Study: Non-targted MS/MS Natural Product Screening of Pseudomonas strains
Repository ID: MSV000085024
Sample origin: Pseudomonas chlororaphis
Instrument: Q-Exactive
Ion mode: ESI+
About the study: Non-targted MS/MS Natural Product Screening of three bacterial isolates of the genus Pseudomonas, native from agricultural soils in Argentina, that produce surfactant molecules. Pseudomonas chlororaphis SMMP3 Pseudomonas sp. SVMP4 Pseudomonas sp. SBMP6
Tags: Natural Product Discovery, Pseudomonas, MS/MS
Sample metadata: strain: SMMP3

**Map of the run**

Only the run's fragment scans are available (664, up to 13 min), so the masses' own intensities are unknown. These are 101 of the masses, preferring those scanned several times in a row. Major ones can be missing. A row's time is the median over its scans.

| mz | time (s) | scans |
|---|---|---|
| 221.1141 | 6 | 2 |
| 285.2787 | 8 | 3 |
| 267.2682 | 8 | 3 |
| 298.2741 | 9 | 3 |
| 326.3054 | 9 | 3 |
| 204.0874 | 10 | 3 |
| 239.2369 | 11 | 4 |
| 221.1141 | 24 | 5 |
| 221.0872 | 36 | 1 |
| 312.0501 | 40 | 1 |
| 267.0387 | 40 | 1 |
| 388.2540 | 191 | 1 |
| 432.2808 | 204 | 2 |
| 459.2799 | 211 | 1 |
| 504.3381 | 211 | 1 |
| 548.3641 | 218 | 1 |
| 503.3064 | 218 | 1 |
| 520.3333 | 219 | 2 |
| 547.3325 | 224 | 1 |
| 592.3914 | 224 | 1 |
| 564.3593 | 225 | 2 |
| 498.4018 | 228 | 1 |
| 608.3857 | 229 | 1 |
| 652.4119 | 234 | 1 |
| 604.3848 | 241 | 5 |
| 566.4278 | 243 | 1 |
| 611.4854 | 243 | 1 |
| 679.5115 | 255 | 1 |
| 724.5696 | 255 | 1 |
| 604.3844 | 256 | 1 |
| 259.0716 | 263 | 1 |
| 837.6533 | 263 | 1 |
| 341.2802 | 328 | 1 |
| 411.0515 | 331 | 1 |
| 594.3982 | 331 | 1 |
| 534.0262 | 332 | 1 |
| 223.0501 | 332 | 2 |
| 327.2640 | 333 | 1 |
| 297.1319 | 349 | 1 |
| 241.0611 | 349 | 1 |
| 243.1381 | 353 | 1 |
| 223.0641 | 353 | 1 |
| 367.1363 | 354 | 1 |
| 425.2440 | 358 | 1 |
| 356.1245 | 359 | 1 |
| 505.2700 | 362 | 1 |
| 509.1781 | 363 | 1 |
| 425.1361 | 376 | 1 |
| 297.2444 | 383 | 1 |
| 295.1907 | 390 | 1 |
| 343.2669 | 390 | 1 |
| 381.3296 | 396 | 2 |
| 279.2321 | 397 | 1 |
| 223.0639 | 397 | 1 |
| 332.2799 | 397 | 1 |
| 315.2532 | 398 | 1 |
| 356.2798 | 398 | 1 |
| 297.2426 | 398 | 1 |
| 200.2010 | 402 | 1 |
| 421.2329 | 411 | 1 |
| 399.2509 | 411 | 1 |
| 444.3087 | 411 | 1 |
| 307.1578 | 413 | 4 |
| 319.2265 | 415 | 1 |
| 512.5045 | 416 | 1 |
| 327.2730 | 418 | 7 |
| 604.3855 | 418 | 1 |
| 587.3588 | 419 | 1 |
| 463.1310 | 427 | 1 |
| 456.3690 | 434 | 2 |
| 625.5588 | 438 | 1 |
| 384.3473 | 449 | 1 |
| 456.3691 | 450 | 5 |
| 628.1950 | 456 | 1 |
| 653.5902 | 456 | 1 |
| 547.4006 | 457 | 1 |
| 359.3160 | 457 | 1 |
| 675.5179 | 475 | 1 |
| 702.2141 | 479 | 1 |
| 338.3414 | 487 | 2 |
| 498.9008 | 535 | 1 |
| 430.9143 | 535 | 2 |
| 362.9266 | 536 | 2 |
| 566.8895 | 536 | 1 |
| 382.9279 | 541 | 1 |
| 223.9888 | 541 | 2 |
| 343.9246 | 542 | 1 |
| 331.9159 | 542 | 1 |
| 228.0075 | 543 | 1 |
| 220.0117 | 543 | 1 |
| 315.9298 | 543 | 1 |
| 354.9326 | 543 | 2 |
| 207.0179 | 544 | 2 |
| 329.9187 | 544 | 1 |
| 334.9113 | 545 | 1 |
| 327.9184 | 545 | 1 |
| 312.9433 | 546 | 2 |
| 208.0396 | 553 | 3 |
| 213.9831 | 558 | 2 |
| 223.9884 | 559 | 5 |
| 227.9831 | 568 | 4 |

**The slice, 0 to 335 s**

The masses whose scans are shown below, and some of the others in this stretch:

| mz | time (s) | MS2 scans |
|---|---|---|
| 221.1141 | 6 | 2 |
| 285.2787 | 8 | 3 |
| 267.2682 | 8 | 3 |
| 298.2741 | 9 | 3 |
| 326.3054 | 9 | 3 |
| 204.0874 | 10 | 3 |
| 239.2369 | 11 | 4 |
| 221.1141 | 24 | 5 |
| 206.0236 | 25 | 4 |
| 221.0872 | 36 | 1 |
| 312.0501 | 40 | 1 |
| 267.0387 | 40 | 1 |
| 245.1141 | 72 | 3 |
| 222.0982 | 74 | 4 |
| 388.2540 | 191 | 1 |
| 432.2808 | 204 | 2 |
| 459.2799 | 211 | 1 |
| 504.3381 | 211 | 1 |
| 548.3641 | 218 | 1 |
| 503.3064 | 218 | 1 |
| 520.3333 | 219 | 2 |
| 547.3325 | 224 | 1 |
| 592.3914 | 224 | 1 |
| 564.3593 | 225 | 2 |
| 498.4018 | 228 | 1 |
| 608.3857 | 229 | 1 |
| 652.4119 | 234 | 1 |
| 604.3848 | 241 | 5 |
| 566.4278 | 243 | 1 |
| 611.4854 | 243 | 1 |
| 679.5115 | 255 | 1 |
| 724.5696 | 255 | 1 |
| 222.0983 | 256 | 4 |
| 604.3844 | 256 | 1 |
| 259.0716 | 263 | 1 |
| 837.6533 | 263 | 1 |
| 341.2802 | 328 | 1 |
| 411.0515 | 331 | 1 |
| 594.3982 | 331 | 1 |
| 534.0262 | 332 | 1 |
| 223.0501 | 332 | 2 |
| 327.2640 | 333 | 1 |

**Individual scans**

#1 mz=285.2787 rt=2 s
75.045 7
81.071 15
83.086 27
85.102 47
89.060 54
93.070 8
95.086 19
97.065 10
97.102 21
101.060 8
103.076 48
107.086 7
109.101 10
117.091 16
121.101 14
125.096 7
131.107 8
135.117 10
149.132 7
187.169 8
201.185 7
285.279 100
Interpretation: Ion formula C18H37O2+; adduct and structure open. Estimated probability 1.00.
Peak assignments: 285.279 = precursor; 201.185 = C12H25O2+ (C6H12 lost); 187.169 = C11H23O2+ (C7H14 lost); 149.132 = C11H17+; 135.117 = C10H15+; 131.107 = C7H15O2+; 125.096 = C8H13O+; 121.101 = C9H13+; 117.091 = C6H13O2+; 109.101 = C8H13+; 107.086 = C8H11+; 103.076 = C5H11O2+; 101.060 = C5H9O2+; 97.102 = C7H13+; 97.065 = C6H9O+; 95.086 = C7H11+; 93.070 = C7H9+; 85.102 = C6H13+; 83.086 = C6H11+; 81.071 = C6H9+; 75.045 = C3H7O2+

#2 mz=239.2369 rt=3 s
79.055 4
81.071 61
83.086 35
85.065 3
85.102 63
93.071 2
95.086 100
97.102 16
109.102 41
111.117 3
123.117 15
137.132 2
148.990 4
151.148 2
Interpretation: Ion formula C16H31O+; adduct and structure open. Estimated probability 1.00.
Peak assignments: 123.117 = C9H15+; 109.102 = C8H13+; 97.102 = C7H13+; 95.086 = C7H11+; 85.102 = C6H13+; 83.086 = C6H11+; 81.071 = C6H9+; 79.055 = C6H7+

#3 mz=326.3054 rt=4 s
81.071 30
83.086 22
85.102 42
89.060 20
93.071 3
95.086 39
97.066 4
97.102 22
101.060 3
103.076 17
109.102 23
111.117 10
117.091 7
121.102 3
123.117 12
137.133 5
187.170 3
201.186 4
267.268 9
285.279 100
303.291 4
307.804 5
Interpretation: Ion formula C20H40NO2+; adduct and structure open. Estimated probability 0.96.
Peak assignments: 285.279 = C18H37O2+ (C2H3N lost); 267.268 = C18H35O+ (C2H5NO lost); 137.133 = C10H17+; 123.117 = C9H15+; 117.091 = C6H13O2+; 111.117 = C8H15+; 109.102 = C8H13+; 103.076 = C5H11O2+; 97.102 = C7H13+; 97.066 = C6H9O+; 95.086 = C7H11+; 85.102 = C6H13+; 83.086 = C6H11+; 81.071 = C6H9+

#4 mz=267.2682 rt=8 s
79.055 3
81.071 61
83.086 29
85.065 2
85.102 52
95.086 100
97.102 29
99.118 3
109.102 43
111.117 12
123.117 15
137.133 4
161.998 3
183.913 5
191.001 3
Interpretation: Ion formula C18H35O+; adduct and structure open. Estimated probability 1.00.
Ranked candidates for C18H36O2 [M+H-H2O]+: stearic acid, CCCCCCCCCCCCCCCCCC(=O)O: 0.10; other: 0.90
Peak assignments: 123.117 = C9H15+; 111.117 = C8H15+; 109.102 = C8H13+; 97.102 = C7H13+; 95.086 = C7H11+; 85.102 = C6H13+; 83.086 = C6H11+; 81.071 = C6H9+

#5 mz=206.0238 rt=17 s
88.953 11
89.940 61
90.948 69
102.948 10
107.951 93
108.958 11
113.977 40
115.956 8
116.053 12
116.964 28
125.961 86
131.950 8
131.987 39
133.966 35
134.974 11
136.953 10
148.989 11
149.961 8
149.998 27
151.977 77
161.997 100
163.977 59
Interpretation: Probably not a sample metabolite as such: iron adduct ion, FeC6H14O4+. Estimated probability 0.96.

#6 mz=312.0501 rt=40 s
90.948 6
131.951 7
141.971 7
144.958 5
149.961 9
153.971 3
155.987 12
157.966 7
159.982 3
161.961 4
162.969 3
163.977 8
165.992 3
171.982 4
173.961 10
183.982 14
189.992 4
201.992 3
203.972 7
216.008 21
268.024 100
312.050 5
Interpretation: Reads as inorganic or metal-containing ion. Estimated probability 0.65.

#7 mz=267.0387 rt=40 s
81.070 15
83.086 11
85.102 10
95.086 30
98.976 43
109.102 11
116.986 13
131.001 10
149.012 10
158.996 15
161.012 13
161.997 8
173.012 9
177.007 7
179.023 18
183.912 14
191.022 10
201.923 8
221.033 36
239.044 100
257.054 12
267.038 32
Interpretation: Reads as metal adduct ion. Estimated probability 0.69.

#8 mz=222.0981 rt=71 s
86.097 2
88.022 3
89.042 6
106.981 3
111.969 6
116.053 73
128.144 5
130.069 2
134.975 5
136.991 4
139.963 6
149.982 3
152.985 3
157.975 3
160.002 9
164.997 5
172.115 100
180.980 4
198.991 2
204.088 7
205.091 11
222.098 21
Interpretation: C9H20NOS2+; most likely C9H19NOS2 as [M+H]+. No structure assigned. Estimated probability 0.71.
Ranked candidates for C9H19NOS2 [M+H]+: hydroxy N,N-dibutylcarbamodithioate, CCCCN(CCCC)C(=S)SO: 0.42; other: 0.58
Peak assignments: 222.098 = precursor; 204.088 = C9H18NS2+ (H2O lost); 172.115 = C9H18NS+ (H2OS lost); 128.144 = C8H18N+ (CH2OS2 lost); 116.053 = C5H10NS+; 89.042 = C4H9S+

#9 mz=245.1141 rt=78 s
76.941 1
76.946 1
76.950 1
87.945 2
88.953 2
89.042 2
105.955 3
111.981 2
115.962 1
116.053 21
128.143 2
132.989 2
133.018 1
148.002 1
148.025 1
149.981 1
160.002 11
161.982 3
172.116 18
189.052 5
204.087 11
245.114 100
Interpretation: Best ion formula, uncertain: C11H21N2S2+. Estimated probability 0.62.
Peak assignments: 245.114 = precursor; 204.087 = C9H18NS2+ (C2H3N lost); 189.052 = C7H13N2S2+ (C4H8 lost); 172.116 = C9H18NS+ (C2H3NS lost); 148.025 = C5H10NS2+ (C6H11N lost); 132.989 = C3H5N2S2+; 128.143 = C8H18N+; 116.053 = C5H10NS+; 115.962 = C3H2NS2+; 89.042 = C4H9S+; 88.953 = C2HS2+

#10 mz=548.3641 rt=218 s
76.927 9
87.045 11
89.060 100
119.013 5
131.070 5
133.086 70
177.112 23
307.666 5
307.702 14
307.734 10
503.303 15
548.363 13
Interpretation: C24H54NO12+; most likely C24H50O12 as [M+NH4]+. No structure assigned. Estimated probability 0.92. Class: Organooxygen compounds.
Ranked candidates for C24H50O12 [M+NH4]+: CCOCCOCCOCCOCCOCCOCCOCCOCCOCCOCCOCCO (in silico): 0.13; other: 0.87
Peak assignments: 548.363 = precursor; 177.112 = C8H17O4+; 133.086 = C6H13O3+; 131.070 = C6H11O3+; 89.060 = C4H9O2+; 87.045 = C4H7O2+

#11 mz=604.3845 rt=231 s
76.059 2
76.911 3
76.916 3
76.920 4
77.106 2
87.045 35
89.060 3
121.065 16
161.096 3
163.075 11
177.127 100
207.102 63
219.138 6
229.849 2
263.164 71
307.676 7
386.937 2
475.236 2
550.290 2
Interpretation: [M+NH4]+ of C34H50O8: Cc1cc(CCC(=O)OCCOCCOCCOC(=O)CCc2cc(C)c(O)c(C(C)(C)C)c2)cc(C(C)(C)C)c1O, or an isomer much like it. Estimated probability 0.93.
Ranked candidates for C34H50O8 [M+NH4]+: Cc1cc(CCC(=O)OCCOCCOCCOC(=O)CCc2cc(C)c(O)c(C(C)(C)C)c2)cc(C(C)(C)C)c1O: 0.42; other: 0.58
Peak assignments: 263.164 = C16H23O3+; 219.138 = C14H19O2+; 207.102 = C12H15O3+; 177.127 = C12H17O+; 163.075 = C10H11O2+; 121.065 = C8H9O+; 87.045 = C4H7O2+

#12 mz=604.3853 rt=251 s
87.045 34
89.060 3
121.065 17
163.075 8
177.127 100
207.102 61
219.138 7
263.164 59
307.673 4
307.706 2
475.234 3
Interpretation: [M+NH4]+ of C34H50O8: Cc1cc(CCC(=O)OCCOCCOCCOC(=O)CCc2cc(C)c(O)c(C(C)(C)C)c2)cc(C(C)(C)C)c1O, or an isomer much like it. Estimated probability 0.93. Class: Benzene and substituted derivatives.
Ranked candidates for C34H50O8 [M+NH4]+: Cc1cc(CCC(=O)OCCOCCOCCOC(=O)CCc2cc(C)c(O)c(C(C)(C)C)c2)cc(C(C)(C)C)c1O: 0.42; other: 0.58
Peak assignments: 263.164 = C16H23O3+; 219.138 = C14H19O2+; 207.102 = C12H15O3+; 177.127 = C12H17O+; 163.075 = C10H11O2+; 121.065 = C8H9O+; 87.045 = C4H7O2+

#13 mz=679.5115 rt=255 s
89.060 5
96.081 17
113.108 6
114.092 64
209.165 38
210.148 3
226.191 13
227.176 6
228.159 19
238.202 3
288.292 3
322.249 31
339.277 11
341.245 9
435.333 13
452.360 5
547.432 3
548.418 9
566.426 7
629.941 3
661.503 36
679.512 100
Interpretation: Ion formula C36H67N6O6+; adduct and structure open. Estimated probability 0.90.
Peak assignments: 679.512 = precursor; 661.503 = C36H65N6O5+ (H2O lost); 548.418 = C30H54N5O4+; 452.360 = C24H46N5O3+; 339.277 = C18H35N4O2+; 288.292 = C17H38NO2+; 227.176 = C12H23N2O2+; 226.191 = C12H24N3O+; 209.165 = C12H21N2O+; 114.092 = C6H12NO+; 113.108 = C6H13N2+; 96.081 = C6H10N+

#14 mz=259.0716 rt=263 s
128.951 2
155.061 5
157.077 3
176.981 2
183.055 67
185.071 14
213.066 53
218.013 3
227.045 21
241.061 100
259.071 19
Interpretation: C13H11N2O4+; most likely C13H10N2O4 as [M+H]+. No structure assigned. Estimated probability 0.98.
Ranked candidates for C13H10N2O4 [M+H]+: 2-(3-methoxycarbonyl-2-pyridinyl)pyridine-3-carboxylic acid, COC(=O)c1cccnc1-c1ncccc1C(=O)O (in silico): 0.09; O=C(O)c1cc2c([nH]c3ccccc32)c(C(O)O)n1 (in silico): 0.04; other: 0.87
Peak assignments: 259.071 = precursor; 241.061 = C13H9N2O3+ (H2O lost); 227.045 = C12H7N2O3+ (CH4O lost); 213.066 = C12H9N2O2+ (CH2O2 lost); 185.071 = C11H9N2O+ (C2H2O3 lost); 183.055 = C11H7N2O+ (C2H4O3 lost); 155.061 = C10H7N2+

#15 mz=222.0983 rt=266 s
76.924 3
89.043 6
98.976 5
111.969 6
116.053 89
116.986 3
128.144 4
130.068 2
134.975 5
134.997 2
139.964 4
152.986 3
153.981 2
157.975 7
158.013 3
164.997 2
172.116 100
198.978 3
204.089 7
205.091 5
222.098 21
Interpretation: C9H20NOS2+; most likely C9H19NOS2 as [M+H]+. No structure assigned. Estimated probability 0.71.
Ranked candidates for C9H19NOS2 [M+H]+: hydroxy N,N-dibutylcarbamodithioate, CCCCN(CCCC)C(=S)SO: 0.42; other: 0.58
Peak assignments: 222.098 = precursor; 204.089 = C9H18NS2+ (H2O lost); 172.116 = C9H18NS+ (H2OS lost); 128.144 = C8H18N+ (CH2OS2 lost); 116.053 = C5H10NS+; 89.043 = C4H9S+

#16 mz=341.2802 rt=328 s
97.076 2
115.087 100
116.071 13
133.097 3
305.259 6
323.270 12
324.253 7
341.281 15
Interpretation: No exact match. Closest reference: FA 14:1 amide of gamma-aminobutyric acid ([M+H]+ 312.2533), shifted by +29.0265 (+CH3N). That gives C19H36N2O3 ([M+H]+). The scaffold is a hypothesis.
Peak assignments: 341.281 = precursor; 133.097 = C5H13N2O2+; 116.071 = C5H10NO2+; 115.087 = C5H11N2O+

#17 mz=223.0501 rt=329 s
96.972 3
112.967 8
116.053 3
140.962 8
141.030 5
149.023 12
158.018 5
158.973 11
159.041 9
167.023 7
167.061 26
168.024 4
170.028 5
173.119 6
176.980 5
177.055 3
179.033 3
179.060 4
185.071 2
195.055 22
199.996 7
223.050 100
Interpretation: Probably not a sample metabolite as such: calcium adduct ion, CaC7H14NO3Na+. Estimated probability 0.53.

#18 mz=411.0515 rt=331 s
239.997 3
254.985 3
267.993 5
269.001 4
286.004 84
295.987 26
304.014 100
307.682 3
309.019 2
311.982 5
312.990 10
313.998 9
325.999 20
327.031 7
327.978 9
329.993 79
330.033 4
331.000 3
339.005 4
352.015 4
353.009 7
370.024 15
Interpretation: Formula candidates: C16H15N2O9S+ 0.12. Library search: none.

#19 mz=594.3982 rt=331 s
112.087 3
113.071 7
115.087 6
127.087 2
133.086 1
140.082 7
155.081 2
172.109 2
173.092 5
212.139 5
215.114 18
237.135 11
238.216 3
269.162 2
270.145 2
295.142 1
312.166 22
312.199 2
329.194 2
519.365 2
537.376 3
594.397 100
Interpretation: No formula scored well. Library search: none.

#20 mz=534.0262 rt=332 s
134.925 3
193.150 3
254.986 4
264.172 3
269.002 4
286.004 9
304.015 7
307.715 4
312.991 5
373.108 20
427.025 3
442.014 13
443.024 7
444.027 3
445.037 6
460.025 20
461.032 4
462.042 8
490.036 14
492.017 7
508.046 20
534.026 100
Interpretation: Neutral losses: C2H2O to 492.017, CO2 to 490.036, C2H2O3 to 460.025. No formula scored well. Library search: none.

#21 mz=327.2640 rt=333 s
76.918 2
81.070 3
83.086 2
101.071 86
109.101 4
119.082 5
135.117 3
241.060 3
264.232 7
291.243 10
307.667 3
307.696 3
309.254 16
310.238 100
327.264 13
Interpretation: C18H35N2O3+; most likely C18H34N2O3 as [M+H]+. No structure assigned. Estimated probability 0.95.
Ranked candidates for C18H34N2O3 [M+H]+: CCCCC=CCCCCCCCC(=O)NC(CCN)C(=O)O (in silico): 0.22; other: 0.78
Peak assignments: 327.264 = precursor; 310.238 = C18H32NO3+ (NH3 lost); 309.254 = C18H33N2O2+ (H2O lost); 291.243 = C18H31N2O+ (2 H2O lost); 264.232 = C17H30NO+ (CH5NO2 lost); 119.082 = C4H11N2O2+; 101.071 = C4H9N2O+

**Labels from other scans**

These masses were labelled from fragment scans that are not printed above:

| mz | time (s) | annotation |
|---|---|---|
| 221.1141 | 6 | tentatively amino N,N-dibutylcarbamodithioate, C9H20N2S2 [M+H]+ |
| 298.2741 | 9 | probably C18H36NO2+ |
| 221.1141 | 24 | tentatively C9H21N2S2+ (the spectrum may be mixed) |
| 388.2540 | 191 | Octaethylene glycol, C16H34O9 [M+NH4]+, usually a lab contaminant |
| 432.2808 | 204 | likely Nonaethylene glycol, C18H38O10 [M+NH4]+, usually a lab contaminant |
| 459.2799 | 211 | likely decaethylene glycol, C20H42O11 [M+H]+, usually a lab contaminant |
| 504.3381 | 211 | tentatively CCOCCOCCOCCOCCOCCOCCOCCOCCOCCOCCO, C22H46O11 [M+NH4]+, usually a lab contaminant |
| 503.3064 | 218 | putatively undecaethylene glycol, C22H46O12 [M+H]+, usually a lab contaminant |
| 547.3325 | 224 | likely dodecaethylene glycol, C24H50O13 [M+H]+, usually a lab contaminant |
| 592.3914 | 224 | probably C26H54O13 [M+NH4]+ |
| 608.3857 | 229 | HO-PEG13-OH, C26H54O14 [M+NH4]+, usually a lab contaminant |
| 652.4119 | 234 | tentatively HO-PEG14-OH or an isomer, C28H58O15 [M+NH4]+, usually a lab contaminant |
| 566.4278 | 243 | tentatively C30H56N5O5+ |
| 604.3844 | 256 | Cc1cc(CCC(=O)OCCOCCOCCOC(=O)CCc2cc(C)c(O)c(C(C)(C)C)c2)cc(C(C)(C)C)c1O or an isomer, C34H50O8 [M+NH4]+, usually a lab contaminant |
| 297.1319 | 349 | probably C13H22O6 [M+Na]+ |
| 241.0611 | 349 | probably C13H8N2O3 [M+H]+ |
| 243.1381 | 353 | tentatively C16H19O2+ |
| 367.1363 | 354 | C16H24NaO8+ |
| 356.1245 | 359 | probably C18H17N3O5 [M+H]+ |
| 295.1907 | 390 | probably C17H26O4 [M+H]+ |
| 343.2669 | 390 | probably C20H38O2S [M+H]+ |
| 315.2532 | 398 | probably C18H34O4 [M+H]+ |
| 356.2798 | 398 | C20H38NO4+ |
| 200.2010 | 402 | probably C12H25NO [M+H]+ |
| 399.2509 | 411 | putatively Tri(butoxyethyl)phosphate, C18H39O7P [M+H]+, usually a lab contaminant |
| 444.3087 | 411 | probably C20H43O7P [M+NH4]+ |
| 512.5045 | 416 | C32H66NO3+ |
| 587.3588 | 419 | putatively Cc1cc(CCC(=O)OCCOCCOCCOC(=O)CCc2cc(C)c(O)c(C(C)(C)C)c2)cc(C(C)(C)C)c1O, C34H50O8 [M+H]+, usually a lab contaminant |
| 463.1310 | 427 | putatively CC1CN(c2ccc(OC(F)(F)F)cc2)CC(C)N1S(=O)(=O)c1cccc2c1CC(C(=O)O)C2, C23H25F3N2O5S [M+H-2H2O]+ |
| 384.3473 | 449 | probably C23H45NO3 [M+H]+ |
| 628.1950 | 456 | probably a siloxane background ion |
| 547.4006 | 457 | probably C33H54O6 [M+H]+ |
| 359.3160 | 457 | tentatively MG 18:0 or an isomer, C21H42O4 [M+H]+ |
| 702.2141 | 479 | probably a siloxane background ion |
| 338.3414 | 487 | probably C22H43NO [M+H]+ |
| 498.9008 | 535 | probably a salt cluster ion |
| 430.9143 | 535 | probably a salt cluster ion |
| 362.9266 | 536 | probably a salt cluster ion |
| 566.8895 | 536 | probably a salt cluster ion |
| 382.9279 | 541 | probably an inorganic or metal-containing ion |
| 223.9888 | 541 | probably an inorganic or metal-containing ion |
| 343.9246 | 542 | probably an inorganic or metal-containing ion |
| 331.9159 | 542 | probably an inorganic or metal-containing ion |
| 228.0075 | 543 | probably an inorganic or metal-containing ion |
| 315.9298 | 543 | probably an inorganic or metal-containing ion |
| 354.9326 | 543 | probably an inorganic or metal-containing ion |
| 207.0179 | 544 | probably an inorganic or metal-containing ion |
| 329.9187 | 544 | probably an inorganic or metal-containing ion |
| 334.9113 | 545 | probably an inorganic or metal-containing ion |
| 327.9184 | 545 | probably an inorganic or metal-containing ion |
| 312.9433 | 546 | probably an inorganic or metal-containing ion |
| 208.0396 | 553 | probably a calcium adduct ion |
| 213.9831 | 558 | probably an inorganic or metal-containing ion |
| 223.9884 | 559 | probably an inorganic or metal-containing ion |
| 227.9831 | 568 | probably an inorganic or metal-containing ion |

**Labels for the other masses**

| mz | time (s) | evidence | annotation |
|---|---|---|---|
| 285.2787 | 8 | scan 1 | C18H37O2+ |
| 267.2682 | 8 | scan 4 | C18H35O+ |
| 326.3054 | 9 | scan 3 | C20H40NO2+ |
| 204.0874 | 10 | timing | probably [M+H-NH3]+ of the molecule that gives 221.1141 (tentatively amino N,N-dibutylcarbamodithioate) |
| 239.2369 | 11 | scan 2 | C16H31O+ |
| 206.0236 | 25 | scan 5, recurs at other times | probably an iron adduct ion (perhaps background, or a peak's tail) |
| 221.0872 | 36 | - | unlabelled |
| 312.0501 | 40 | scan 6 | probably an inorganic or metal-containing ion |
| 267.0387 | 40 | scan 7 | probably a metal adduct ion |
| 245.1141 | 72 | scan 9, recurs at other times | tentatively C11H21N2S2+ (perhaps background, or a peak's tail) |
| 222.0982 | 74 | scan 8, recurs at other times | probably C9H19NOS2 [M+H]+ (perhaps background, or a peak's tail) |
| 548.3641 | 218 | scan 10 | probably C24H50O12 [M+NH4]+ |
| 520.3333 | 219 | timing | probably [M+NH4]+ of the molecule that gives 503.3064 (putatively undecaethylene glycol), usually a lab contaminant |
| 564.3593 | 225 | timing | probably [M+NH4]+ of the molecule that gives 547.3325 (likely dodecaethylene glycol), usually a lab contaminant |
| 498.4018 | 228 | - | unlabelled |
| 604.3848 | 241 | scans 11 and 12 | Cc1cc(CCC(=O)OCCOCCOCCOC(=O)CCc2cc(C)c(O)c(C(C)(C)C)c2)cc(C(C)(C)C)c1O or an isomer, C34H50O8 [M+NH4]+, usually a lab contaminant |
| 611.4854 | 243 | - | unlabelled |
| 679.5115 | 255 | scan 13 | C36H67N6O6+ |
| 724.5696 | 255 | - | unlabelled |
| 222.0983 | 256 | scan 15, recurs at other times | probably C9H19NOS2 [M+H]+ (perhaps background, or a peak's tail) |
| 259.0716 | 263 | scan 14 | probably C13H10N2O4 [M+H]+ |
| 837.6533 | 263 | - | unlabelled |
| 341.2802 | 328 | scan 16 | probably C19H36N2O3 [M+H]+ |
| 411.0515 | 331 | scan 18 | unlabelled |
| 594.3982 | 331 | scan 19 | unlabelled |
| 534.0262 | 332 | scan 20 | unlabelled |
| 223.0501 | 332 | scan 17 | probably a calcium adduct ion |
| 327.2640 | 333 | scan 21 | probably C18H34N2O3 [M+H]+ |
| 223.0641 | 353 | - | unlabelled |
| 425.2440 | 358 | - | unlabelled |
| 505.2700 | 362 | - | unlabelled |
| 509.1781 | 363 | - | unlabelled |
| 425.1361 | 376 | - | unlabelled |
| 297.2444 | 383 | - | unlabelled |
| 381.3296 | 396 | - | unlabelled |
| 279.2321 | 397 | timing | probably [M+H-2H2O]+ of the molecule that gives 315.2532 (C18H34O4) |
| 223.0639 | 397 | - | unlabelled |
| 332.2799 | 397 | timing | probably [M+NH4]+ of the molecule that gives 315.2532 (C18H34O4) |
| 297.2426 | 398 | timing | probably [M+H-H2O]+ of the molecule that gives 315.2532 (C18H34O4) |
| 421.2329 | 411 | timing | probably [M+Na]+ of the molecule that gives 399.2509 (putatively Tri(butoxyethyl)phosphate), usually a lab contaminant |
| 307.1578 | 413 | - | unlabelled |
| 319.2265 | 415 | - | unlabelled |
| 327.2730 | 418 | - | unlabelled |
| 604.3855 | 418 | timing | probably [M+NH4]+ of the molecule that gives 587.3588 (C34H50O8), usually a lab contaminant |
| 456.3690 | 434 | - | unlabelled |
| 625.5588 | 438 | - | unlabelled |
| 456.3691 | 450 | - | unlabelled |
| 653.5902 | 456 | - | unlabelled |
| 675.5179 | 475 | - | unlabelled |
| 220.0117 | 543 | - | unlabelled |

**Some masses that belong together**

- At 6 s, 2 masses probably come from one molecule, tentatively amino N,N-dibutylcarbamodithioate (C9H20N2S2): 221.1141 [M+H]+ and 204.0874 [M+H-NH3]+.
- At 218 s, 2 masses probably come from one molecule, putatively undecaethylene glycol (C22H46O12), usually a lab contaminant: 503.3064 [M+H]+ and 520.3333 [M+NH4]+.
- At 224 s, 2 masses probably come from one molecule, likely dodecaethylene glycol (C24H50O13), usually a lab contaminant: 547.3325 [M+H]+ and 564.3593 [M+NH4]+.
- At 398 s, 4 masses probably come from one molecule, C18H34O4: 315.2532 [M+H]+, 332.2799 [M+NH4]+, 297.2426 [M+H-H2O]+ and 279.2321 [M+H-2H2O]+.
- At 411 s, 2 masses probably come from one molecule, putatively Tri(butoxyethyl)phosphate (C18H39O7P), usually a lab contaminant: 399.2509 [M+H]+ and 421.2329 [M+Na]+.
- At 419 s, 2 masses probably come from one molecule, putatively Cc1cc(CCC(=O)OCCOCCOCCOC(=O)CCc2cc(C)c(O)c(C(C)(C)C)c2)cc(C(C)(C)C)c1O (C34H50O8), usually a lab contaminant: 587.3588 [M+H]+ and 604.3855 [M+NH4]+.